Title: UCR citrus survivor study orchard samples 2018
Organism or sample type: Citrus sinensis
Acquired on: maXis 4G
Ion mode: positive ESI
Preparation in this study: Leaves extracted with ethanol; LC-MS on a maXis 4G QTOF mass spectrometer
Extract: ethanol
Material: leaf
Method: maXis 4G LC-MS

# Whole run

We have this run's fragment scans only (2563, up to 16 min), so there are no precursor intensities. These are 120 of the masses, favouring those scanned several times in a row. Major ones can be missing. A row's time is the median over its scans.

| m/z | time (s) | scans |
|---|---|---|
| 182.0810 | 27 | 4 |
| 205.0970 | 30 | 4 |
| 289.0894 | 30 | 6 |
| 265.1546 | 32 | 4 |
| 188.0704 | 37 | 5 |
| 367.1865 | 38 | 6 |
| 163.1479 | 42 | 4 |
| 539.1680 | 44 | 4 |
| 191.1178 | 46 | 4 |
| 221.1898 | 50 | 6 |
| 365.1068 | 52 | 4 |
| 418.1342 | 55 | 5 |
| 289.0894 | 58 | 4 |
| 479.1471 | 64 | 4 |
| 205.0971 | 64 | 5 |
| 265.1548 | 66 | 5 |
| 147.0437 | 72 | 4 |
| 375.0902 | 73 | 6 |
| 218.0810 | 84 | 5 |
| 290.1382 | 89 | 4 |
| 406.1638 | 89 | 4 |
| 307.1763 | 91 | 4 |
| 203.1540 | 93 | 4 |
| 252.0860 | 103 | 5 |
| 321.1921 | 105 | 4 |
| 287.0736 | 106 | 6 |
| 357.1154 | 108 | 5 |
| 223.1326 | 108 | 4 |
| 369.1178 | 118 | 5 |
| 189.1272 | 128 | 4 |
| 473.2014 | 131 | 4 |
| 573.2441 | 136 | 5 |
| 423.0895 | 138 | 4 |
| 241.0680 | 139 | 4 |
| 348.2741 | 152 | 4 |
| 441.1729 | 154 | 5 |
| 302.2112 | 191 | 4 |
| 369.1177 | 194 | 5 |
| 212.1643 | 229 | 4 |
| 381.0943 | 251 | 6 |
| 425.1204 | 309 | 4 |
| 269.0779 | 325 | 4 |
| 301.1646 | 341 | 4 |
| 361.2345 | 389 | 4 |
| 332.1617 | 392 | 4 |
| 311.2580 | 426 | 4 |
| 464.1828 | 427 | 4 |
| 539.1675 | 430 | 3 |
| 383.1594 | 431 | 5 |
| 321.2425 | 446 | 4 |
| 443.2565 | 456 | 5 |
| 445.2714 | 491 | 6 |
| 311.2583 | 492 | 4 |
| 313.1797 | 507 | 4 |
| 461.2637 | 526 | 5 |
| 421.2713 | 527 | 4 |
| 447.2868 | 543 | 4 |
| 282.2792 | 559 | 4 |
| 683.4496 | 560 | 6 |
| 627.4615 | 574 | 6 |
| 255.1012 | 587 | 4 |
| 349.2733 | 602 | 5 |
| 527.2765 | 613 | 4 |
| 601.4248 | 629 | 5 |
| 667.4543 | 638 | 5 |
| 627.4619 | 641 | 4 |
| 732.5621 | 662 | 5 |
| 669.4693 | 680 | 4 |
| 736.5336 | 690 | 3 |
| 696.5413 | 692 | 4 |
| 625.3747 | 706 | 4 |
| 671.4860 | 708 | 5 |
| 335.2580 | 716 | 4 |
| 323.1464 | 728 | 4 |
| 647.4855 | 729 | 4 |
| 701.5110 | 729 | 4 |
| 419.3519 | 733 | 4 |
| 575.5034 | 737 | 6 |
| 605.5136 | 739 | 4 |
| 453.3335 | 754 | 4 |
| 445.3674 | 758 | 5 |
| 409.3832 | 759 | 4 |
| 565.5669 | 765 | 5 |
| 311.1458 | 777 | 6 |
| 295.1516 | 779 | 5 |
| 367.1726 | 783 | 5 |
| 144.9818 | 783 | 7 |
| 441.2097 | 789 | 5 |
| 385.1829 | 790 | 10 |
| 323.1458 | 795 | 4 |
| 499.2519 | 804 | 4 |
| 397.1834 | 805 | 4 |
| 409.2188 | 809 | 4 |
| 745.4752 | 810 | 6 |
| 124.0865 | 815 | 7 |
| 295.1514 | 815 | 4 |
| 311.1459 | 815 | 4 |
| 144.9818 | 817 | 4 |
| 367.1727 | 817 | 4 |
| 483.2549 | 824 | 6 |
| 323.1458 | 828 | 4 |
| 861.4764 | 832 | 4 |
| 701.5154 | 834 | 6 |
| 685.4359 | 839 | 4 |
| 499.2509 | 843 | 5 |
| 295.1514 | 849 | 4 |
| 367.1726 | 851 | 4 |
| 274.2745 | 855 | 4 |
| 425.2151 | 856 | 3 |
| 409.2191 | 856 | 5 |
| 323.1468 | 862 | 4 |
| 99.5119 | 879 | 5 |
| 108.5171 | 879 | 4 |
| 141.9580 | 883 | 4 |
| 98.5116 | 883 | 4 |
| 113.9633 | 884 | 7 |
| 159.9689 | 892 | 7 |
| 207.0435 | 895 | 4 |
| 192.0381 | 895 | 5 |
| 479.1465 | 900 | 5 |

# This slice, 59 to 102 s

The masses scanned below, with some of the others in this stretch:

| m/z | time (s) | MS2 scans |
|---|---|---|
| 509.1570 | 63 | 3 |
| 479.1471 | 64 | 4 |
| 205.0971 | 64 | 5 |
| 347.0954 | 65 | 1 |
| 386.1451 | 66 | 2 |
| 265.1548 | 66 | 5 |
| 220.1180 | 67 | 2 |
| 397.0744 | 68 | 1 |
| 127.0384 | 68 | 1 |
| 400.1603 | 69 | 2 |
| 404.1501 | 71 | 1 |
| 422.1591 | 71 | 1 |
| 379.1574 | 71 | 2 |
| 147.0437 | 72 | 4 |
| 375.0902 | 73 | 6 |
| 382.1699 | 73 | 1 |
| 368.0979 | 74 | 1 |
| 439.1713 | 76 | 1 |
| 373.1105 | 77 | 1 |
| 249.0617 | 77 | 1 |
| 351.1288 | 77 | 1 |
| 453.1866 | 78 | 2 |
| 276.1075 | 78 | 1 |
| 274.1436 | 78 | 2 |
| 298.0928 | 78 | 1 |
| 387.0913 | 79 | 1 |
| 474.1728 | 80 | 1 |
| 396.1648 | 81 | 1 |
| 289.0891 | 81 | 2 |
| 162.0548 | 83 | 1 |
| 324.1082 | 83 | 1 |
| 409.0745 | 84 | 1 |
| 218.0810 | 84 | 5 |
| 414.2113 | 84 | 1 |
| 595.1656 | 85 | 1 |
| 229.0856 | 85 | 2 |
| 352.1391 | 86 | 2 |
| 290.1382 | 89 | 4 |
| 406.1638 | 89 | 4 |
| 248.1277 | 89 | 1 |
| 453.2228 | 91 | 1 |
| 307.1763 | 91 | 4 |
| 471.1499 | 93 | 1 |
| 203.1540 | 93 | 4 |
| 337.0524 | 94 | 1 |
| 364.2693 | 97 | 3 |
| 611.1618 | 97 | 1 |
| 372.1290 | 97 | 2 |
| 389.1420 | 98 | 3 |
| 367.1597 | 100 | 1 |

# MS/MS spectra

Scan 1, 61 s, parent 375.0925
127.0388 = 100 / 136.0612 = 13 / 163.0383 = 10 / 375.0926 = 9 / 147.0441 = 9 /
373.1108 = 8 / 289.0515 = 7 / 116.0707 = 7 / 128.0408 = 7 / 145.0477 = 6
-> Fragments with one fitting formula: 136.0612 C5H6N5+, 127.0388 C6H7O3+, 116.0707 C5H10NO2+.

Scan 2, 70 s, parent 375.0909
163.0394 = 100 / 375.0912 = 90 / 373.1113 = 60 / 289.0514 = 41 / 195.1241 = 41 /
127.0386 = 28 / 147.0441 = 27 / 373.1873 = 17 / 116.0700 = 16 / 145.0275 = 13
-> Fragments with one fitting formula: 127.0386 C6H7O3+, 116.0700 C5H10NO2+.

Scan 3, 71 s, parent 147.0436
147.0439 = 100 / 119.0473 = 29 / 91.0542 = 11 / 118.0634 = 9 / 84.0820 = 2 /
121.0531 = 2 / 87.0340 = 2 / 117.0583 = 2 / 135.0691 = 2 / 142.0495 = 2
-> Composition C9H7O2+; not identified further. This scan alone may not settle the call.

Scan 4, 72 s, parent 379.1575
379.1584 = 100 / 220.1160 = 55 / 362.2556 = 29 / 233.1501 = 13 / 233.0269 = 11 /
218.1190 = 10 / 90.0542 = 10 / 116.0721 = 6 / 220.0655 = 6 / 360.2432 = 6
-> Fragments with one fitting formula: 90.0542 C3H8NO2+.

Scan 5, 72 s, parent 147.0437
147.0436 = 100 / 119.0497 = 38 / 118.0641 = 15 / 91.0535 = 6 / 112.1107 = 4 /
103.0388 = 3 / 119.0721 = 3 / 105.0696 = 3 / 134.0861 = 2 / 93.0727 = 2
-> Composition C9H7O2+; not identified further. This scan alone may not settle the call.

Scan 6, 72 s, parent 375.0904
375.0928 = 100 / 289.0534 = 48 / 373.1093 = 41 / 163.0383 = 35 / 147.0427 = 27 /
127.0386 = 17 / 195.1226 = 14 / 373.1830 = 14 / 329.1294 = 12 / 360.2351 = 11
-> Fragments with one fitting formula: 127.0386 C6H7O3+.

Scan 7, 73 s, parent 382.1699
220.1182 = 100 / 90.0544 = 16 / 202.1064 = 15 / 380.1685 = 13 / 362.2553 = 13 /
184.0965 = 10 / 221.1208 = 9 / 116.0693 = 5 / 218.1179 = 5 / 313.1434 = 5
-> Tentatively CC(C)(COC1OC(CO)C(O)C(O)C1O)C(O)C(=O)NCCC(=O)O or a related isomer (C15H27NO10, [M+H]+). Likely class: Fatty Acyls.
Peak assignments: 220.1182 C9H18NO5+; 202.1064 C9H16NO4+; 184.0965 C9H14NO3+; 116.0693 C5H10NO2+; 90.0544 C3H8NO2+
Candidates for C15H27NO10 [M+H]+, with the chance of each: CC(C)(COC1OC(CO)C(O)C(O)C1O)C(O)C(=O)NCCC(=O)O, p=0.18; none of these, p=0.82

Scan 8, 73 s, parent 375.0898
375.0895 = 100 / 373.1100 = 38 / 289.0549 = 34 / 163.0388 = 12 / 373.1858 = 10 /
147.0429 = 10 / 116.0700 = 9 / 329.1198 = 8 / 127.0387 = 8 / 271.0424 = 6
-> Fragments with one fitting formula: 127.0387 C6H7O3+, 116.0700 C5H10NO2+.

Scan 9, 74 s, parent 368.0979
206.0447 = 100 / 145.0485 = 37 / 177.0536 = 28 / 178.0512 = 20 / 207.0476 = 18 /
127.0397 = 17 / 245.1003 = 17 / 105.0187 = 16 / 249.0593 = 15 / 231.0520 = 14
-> Likely formula C16H17NO9 ([M+H]+, ion C16H18NO9+). This scan alone may not settle the call.
Peak assignments: 249.0593 C9H13O8+; 231.0520 C12H9NO4+•; 206.0447 C10H8NO4+; 177.0536 C10H9O3+; 145.0485 C6H9O4+; 105.0187 C3H5O4+

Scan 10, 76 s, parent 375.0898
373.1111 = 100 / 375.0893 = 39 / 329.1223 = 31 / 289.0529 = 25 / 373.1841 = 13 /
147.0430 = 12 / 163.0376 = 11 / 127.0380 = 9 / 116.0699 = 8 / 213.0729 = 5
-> Likely formula C13H20O11 ([M+Na]+, ion C13H20NaO11+). Some main peaks are unassigned, so the spectrum may be mixed.

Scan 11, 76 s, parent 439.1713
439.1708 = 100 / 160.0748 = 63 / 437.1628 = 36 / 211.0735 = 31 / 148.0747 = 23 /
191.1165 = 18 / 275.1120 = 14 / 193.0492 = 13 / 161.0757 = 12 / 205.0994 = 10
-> Likely formula C20H26N2O9 ([M+H]+, ion C20H27N2O9+). This scan alone may not settle the call.
Peak assignments: 439.1708 precursor; 275.1120 C12H19O7+; 211.0735 C14H11O2+; 205.0994 C16H13+; 193.0492 C10H9O4+; 191.1165 C11H15N2O+; 160.0748 C10H10NO+; 148.0747 C9H10NO+
Candidates for C20H26N2O9 [M+H]+, with the chance of each: CNCCc1c[nH]c2ccc(OC3OC(COC(=O)CC(=O)O)C(O)C(O)C3O)cc12 (in silico), p=0.10; none of these, p=0.90

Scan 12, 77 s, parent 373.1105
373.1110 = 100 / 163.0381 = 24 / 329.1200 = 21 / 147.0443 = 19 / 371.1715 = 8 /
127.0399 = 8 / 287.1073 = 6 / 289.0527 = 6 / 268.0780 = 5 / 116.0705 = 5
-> Best ion formula, uncertain: C14H22NaO10+. This scan alone may not settle the call.
Peak assignments: 373.1110 precursor; 329.1200 C13H22NaO8+ loss of CO2; 289.0527 C9H14NaO9+ loss of C5H8O; 163.0381 C9H7O3+; 147.0443 C9H7O2+

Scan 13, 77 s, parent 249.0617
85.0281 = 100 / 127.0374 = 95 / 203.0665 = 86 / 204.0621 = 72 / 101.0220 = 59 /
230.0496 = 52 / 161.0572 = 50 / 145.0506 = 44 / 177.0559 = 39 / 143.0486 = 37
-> Fragments with one fitting formula: 85.0281 C4H5O2+.

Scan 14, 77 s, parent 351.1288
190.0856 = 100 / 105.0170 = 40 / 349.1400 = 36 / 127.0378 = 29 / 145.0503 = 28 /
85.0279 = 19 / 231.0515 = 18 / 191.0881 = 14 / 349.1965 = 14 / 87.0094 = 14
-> Best ion formula, uncertain: C14H23O10+. This scan alone may not settle the call.

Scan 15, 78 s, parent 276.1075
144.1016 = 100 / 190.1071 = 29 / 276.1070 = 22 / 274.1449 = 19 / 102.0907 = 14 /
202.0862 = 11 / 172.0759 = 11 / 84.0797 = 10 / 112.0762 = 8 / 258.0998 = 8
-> Likely formula C11H17NO7 ([M+H]+, ion C11H18NO7+). This scan alone may not settle the call.
Peak assignments: 276.1070 precursor; 190.1071 C8H16NO4+ loss of C3H2O3; 144.1016 C7H14NO2+; 112.0762 C6H10NO+; 102.0907 C5H12NO+; 84.0797 C5H10N+

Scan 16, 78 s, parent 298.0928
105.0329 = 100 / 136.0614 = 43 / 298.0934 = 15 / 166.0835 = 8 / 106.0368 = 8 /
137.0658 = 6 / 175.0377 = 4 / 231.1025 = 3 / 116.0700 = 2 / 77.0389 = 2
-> Unknown.

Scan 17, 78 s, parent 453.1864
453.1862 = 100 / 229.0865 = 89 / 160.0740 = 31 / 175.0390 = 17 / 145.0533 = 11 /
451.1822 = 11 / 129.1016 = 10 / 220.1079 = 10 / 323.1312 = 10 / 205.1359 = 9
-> Composition C21H29N2O9+; not identified further. This scan alone may not settle the call.

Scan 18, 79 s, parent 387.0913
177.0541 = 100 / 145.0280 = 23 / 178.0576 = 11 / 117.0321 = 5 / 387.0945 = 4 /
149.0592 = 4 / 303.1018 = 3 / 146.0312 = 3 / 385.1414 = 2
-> [M+H]+ of C16H18O11; best candidate, uncertain: O-Feruloylgalactaric acid, COc1cc(C=CC(=O)OC(C(=O)O)C(O)C(O)C(O)C(=O)O)ccc1O.
Peak assignments: 387.0945 precursor; 177.0541 C10H9O3+; 145.0280 C9H5O2+; 117.0321 C8H5O+
Candidates for C16H18O11 [M+H]+, with the chance of each: O-Feruloylgalactaric acid, COc1cc(C=CC(=O)OC(C(=O)O)C(O)C(O)C(O)C(=O)O)ccc1O, p=0.50; none of these, p=0.50

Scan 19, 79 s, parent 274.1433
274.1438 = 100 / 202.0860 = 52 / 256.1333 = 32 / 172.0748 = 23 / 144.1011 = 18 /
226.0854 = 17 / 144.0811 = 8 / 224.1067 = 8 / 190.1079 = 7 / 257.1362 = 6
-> Likely formula C16H19NO3 ([M+H]+, ion C16H20NO3+). Likely class: Quinolines and derivatives.
Peak assignments: 274.1438 precursor; 256.1333 C16H18NO2+ loss of H2O; 226.0854 C14H12NO2+; 224.1067 C15H14NO+; 202.0860 C12H12NO2+ loss of C4H8O; 172.0748 C11H10NO+; 144.1011 C7H14NO2+; 144.0811 C10H10N+
Candidates, with the chance of each: Orijanone, COc1c(CC(=O)C(C)C)c(=O)n(C)c2ccccc12 as [M+H]+, p=0.10; COc1c2c(nc3c(C)cccc13)OC(C(C)(C)O)C2 as [M+H]+ (in silico), p=0.09; Edulinine, COc1c(CC(O)C(C)(C)O)c(=O)n(C)c2ccccc12 as [M+H-H2O]+, p=0.07; COc1c(CC2OC2(C)C)c(=O)n(C)c2ccccc12 as [M+H]+, p=0.04; none of these, p=0.70

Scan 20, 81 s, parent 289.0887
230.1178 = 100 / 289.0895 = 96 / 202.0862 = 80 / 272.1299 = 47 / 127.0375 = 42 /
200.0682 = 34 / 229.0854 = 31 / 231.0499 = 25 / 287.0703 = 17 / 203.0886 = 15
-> No confident match or formula.

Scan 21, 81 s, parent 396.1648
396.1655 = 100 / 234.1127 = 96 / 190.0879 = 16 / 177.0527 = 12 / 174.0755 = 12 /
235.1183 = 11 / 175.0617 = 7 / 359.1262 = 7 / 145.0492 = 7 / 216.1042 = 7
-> Best ion formula, uncertain: C19H26NO8+.
Peak assignments: 396.1655 precursor; 234.1127 C13H16NO3+; 174.0755 C7H12NO4+; 145.0492 C6H9O4+

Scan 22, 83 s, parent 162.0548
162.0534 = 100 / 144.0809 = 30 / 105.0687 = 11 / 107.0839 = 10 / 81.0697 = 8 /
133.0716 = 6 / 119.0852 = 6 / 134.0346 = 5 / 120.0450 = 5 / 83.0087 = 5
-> Best ion formula, uncertain: C9H8NO2+.

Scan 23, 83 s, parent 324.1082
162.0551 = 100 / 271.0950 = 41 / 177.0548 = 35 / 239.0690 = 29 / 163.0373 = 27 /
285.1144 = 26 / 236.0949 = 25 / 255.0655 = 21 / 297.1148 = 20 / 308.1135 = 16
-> Composition C15H18NO7+; not identified further. This scan alone may not settle the call.

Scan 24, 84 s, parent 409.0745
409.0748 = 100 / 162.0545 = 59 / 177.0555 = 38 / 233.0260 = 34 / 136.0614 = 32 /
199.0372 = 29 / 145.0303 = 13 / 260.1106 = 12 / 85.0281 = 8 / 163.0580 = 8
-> Best ion formula, uncertain: C16H18NaO11+. This scan alone may not settle the call.

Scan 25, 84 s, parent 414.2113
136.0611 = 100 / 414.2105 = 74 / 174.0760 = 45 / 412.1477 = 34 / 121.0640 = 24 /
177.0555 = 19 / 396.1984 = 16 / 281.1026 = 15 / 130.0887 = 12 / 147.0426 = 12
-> Precursor loses H2O to 396.1984.

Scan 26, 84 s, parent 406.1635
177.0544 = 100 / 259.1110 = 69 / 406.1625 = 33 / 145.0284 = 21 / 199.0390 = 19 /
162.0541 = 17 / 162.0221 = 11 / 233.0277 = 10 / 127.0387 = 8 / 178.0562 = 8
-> Fragments with one fitting formula: 127.0387 C6H7O3+. Candidate ion formulas, none certain: C16H28N3O7S+ 0.21.

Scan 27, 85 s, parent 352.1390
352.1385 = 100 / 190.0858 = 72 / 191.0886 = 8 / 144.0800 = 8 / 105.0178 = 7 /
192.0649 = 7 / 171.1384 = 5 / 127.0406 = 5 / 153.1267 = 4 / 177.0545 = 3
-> Likely formula C17H21NO7 ([M+H]+, ion C17H22NO7+).
Peak assignments: 352.1385 precursor; 192.0649 C10H10NO3+; 190.0858 C11H12NO2+; 177.0545 C10H9O3+; 153.1267 C10H17O+; 144.0800 C10H10N+; 105.0178 C3H5O4+
Candidates for C17H21NO7 [M+H]+, with the chance of each: Cn1c(=O)cc(COC2OC(CO)C(O)C(O)C2O)c2ccccc21 (in silico), p=0.15; Cn1c(COC2OC(CO)C(O)C(O)C2O)cc(=O)c2ccccc21 (in silico), p=0.05; none of these, p=0.80

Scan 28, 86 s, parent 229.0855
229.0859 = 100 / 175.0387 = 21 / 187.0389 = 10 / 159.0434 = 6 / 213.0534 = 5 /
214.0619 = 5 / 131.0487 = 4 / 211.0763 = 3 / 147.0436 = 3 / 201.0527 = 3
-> Likely formula C14H12O3 ([M+H]+, ion C14H13O3+).
Peak assignments: 229.0859 precursor; 214.0619 C13H10O3+•; 213.0534 C13H9O3+ loss of CH4; 187.0389 C11H7O3+ loss of C3H6; 175.0387 C10H7O3+ loss of C4H6; 159.0434 C10H7O2+ loss of C4H6O; 147.0436 C9H7O2+ loss of C5H6O; 131.0487 C9H7O+ loss of C5H6O2
Candidates for C14H12O3 [M+H]+, with the chance of each: Seselin, CC1(C)C=Cc2c(ccc3ccc(=O)oc23)O1, p=0.19; Xanthyletin, CC1(C)C=Cc2cc3ccc(=O)oc3cc2O1, p=0.11; none of these, p=0.70

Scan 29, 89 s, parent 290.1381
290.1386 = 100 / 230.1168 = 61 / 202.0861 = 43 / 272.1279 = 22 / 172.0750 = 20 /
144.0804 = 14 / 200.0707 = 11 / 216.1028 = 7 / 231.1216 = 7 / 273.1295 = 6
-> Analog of Dubinidine (COc1c2c(nc3ccccc13)OC(C(C)(O)CO)C2); mass difference +14.0157, +CH2. (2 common, 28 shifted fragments) Ion C16H20NO4+, neutral C16H19NO4. Suggests one more CH2 (methylated form or homolog). The scaffold is a hypothesis.
Peak assignments: 290.1386 precursor; 272.1279 C16H18NO3+ loss of H2O; 230.1168 C14H16NO2+ loss of C2H4O2; 202.0861 C12H12NO2+ loss of C4H8O2; 200.0707 C12H10NO2+ loss of C4H10O2; 172.0750 C11H10NO+; 144.0804 C10H10N+

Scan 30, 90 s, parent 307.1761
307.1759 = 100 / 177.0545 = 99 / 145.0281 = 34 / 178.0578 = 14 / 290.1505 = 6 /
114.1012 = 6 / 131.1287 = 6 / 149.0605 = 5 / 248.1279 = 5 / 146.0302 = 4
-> C15H22N4O3, [M+H]+: Feruloyl agmatine or an isomer (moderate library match). COc1cc(C=CC(=O)NCCCCN=C(N)N)ccc1O.
Peak assignments: 307.1759 precursor; 248.1279 C14H18NO3+ loss of CH5N3; 177.0545 C10H9O3+; 145.0281 C9H5O2+; 131.1287 C5H15N4+; 114.1012 C5H12N3+

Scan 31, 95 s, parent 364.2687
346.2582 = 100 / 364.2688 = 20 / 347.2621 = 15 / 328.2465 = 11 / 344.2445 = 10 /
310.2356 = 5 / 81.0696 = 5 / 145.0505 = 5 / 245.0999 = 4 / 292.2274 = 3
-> Likely formula C18H37NO6 ([M+H]+, ion C18H38NO6+).
Peak assignments: 364.2688 precursor; 346.2582 C18H36NO5+ loss of H2O; 328.2465 C18H34NO4+ loss of 2 H2O; 310.2356 C18H32NO3+ loss of 3 H2O; 81.0696 C6H9+
Candidates for C18H37NO6 [M+H]+, with the chance of each: OCCCC(O)CCCCCCCCC(O)C1NC(CO)C(O)C1O, p=0.11; OCCCC(O)C(O)CCCCCCCCC1NC(CO)C(O)C1O, p=0.04; OCCCCC(O)CCCCCCCC(O)C1NC(CO)C(O)C1O (in silico), p=0.04; none of these, p=0.81

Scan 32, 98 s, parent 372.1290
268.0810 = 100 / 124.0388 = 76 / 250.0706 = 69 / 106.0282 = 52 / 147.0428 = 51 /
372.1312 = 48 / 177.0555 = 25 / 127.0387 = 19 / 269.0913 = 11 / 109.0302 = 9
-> Likely formula C16H21NO9 ([M+H]+, ion C16H22NO9+).
Peak assignments: 372.1312 precursor; 268.0810 C12H14NO6+; 250.0706 C12H12NO5+; 147.0428 C9H7O2+; 127.0387 C6H7O3+; 124.0388 C6H6NO2+; 106.0282 C6H4NO+
Candidates for C16H21NO9 [M+H]+, with the chance of each: CC(C)(OC1OC(COC(=O)c2cccnc2)C(O)C(O)C1O)C(=O)O (in silico), p=0.13; none of these, p=0.87

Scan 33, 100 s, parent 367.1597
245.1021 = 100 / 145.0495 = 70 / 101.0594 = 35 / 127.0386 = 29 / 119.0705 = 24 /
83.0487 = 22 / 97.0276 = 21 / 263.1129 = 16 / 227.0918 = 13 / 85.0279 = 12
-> Likely formula C15H26O10 ([M+H]+, ion C15H27O10+).
Peak assignments: 245.1021 C11H17O6+; 145.0495 C6H9O4+; 127.0386 C6H7O3+; 119.0705 C5H11O3+; 101.0594 C5H9O2+; 97.0276 C5H5O2+; 85.0279 C4H5O2+; 83.0487 C5H7O+

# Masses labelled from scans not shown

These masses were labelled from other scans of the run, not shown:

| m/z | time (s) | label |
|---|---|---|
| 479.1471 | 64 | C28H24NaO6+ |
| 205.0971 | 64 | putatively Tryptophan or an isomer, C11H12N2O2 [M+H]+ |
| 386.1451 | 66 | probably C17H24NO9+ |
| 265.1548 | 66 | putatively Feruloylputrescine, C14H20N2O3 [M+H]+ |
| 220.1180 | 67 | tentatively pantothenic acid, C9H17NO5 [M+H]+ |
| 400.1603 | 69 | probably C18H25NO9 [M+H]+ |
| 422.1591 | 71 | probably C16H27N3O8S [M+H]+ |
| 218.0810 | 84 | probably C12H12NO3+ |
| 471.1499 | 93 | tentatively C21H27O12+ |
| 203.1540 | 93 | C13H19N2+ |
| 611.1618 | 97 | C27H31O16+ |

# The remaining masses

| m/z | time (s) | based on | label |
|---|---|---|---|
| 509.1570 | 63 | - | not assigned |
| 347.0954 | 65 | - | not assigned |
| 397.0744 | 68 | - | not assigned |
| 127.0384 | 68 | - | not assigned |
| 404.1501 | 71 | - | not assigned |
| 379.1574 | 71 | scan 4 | not assigned |
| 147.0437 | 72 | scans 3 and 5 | probably C9H7O2+ |
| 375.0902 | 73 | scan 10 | probably C13H20O11 [M+Na]+ (the spectrum may be mixed) |
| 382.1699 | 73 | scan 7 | tentatively CC(C)(COC1OC(CO)C(O)C(O)C1O)C(O)C(=O)NCCC(=O)O or an isomer, C15H27NO10 [M+H]+ |
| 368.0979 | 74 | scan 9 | probably C16H17NO9 [M+H]+ |
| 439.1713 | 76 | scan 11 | probably C20H26N2O9 [M+H]+ |
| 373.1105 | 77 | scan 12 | tentatively C14H22NaO10+ |
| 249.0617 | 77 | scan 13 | not assigned |
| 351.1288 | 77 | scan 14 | tentatively C14H23O10+ |
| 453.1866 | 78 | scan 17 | probably C21H29N2O9+ |
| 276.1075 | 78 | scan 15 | probably C11H17NO7 [M+H]+ |
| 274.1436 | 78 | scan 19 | probably C16H19NO3 [M+H]+ |
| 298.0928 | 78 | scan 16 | not assigned |
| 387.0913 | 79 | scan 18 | tentatively O-Feruloylgalactaric acid, C16H18O11 [M+H]+ |
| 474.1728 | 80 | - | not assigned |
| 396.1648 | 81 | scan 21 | tentatively C19H26NO8+ |
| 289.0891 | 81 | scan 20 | not assigned |
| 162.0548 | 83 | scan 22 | tentatively C9H8NO2+ |
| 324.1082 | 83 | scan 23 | probably C15H18NO7+ |
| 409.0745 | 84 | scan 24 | tentatively C16H18NaO11+ |
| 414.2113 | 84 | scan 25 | not assigned |
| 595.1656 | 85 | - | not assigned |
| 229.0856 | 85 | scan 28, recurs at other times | probably C14H12O3 [M+H]+ (perhaps background, or a peak's tail) |
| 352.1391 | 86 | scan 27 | probably C17H21NO7 [M+H]+ |
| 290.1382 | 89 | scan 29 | C16H20NO4+ |
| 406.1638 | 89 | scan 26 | not assigned |
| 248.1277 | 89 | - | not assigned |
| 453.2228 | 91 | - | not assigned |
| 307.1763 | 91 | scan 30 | tentatively Feruloyl agmatine or an isomer, C15H22N4O3 [M+H]+ |
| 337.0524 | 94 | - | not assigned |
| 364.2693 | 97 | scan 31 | probably C18H37NO6 [M+H]+ |
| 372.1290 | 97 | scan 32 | probably C16H21NO9 [M+H]+ |
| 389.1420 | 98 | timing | probably [M+Na]+ of the molecule that gives 367.1597 (C15H26O10) |
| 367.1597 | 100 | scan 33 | probably C15H26O10 [M+H]+ |

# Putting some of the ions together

- At 100 s, 2 masses probably come from one molecule, C15H26O10: 367.1597 [M+H]+ and 389.1420 [M+Na]+.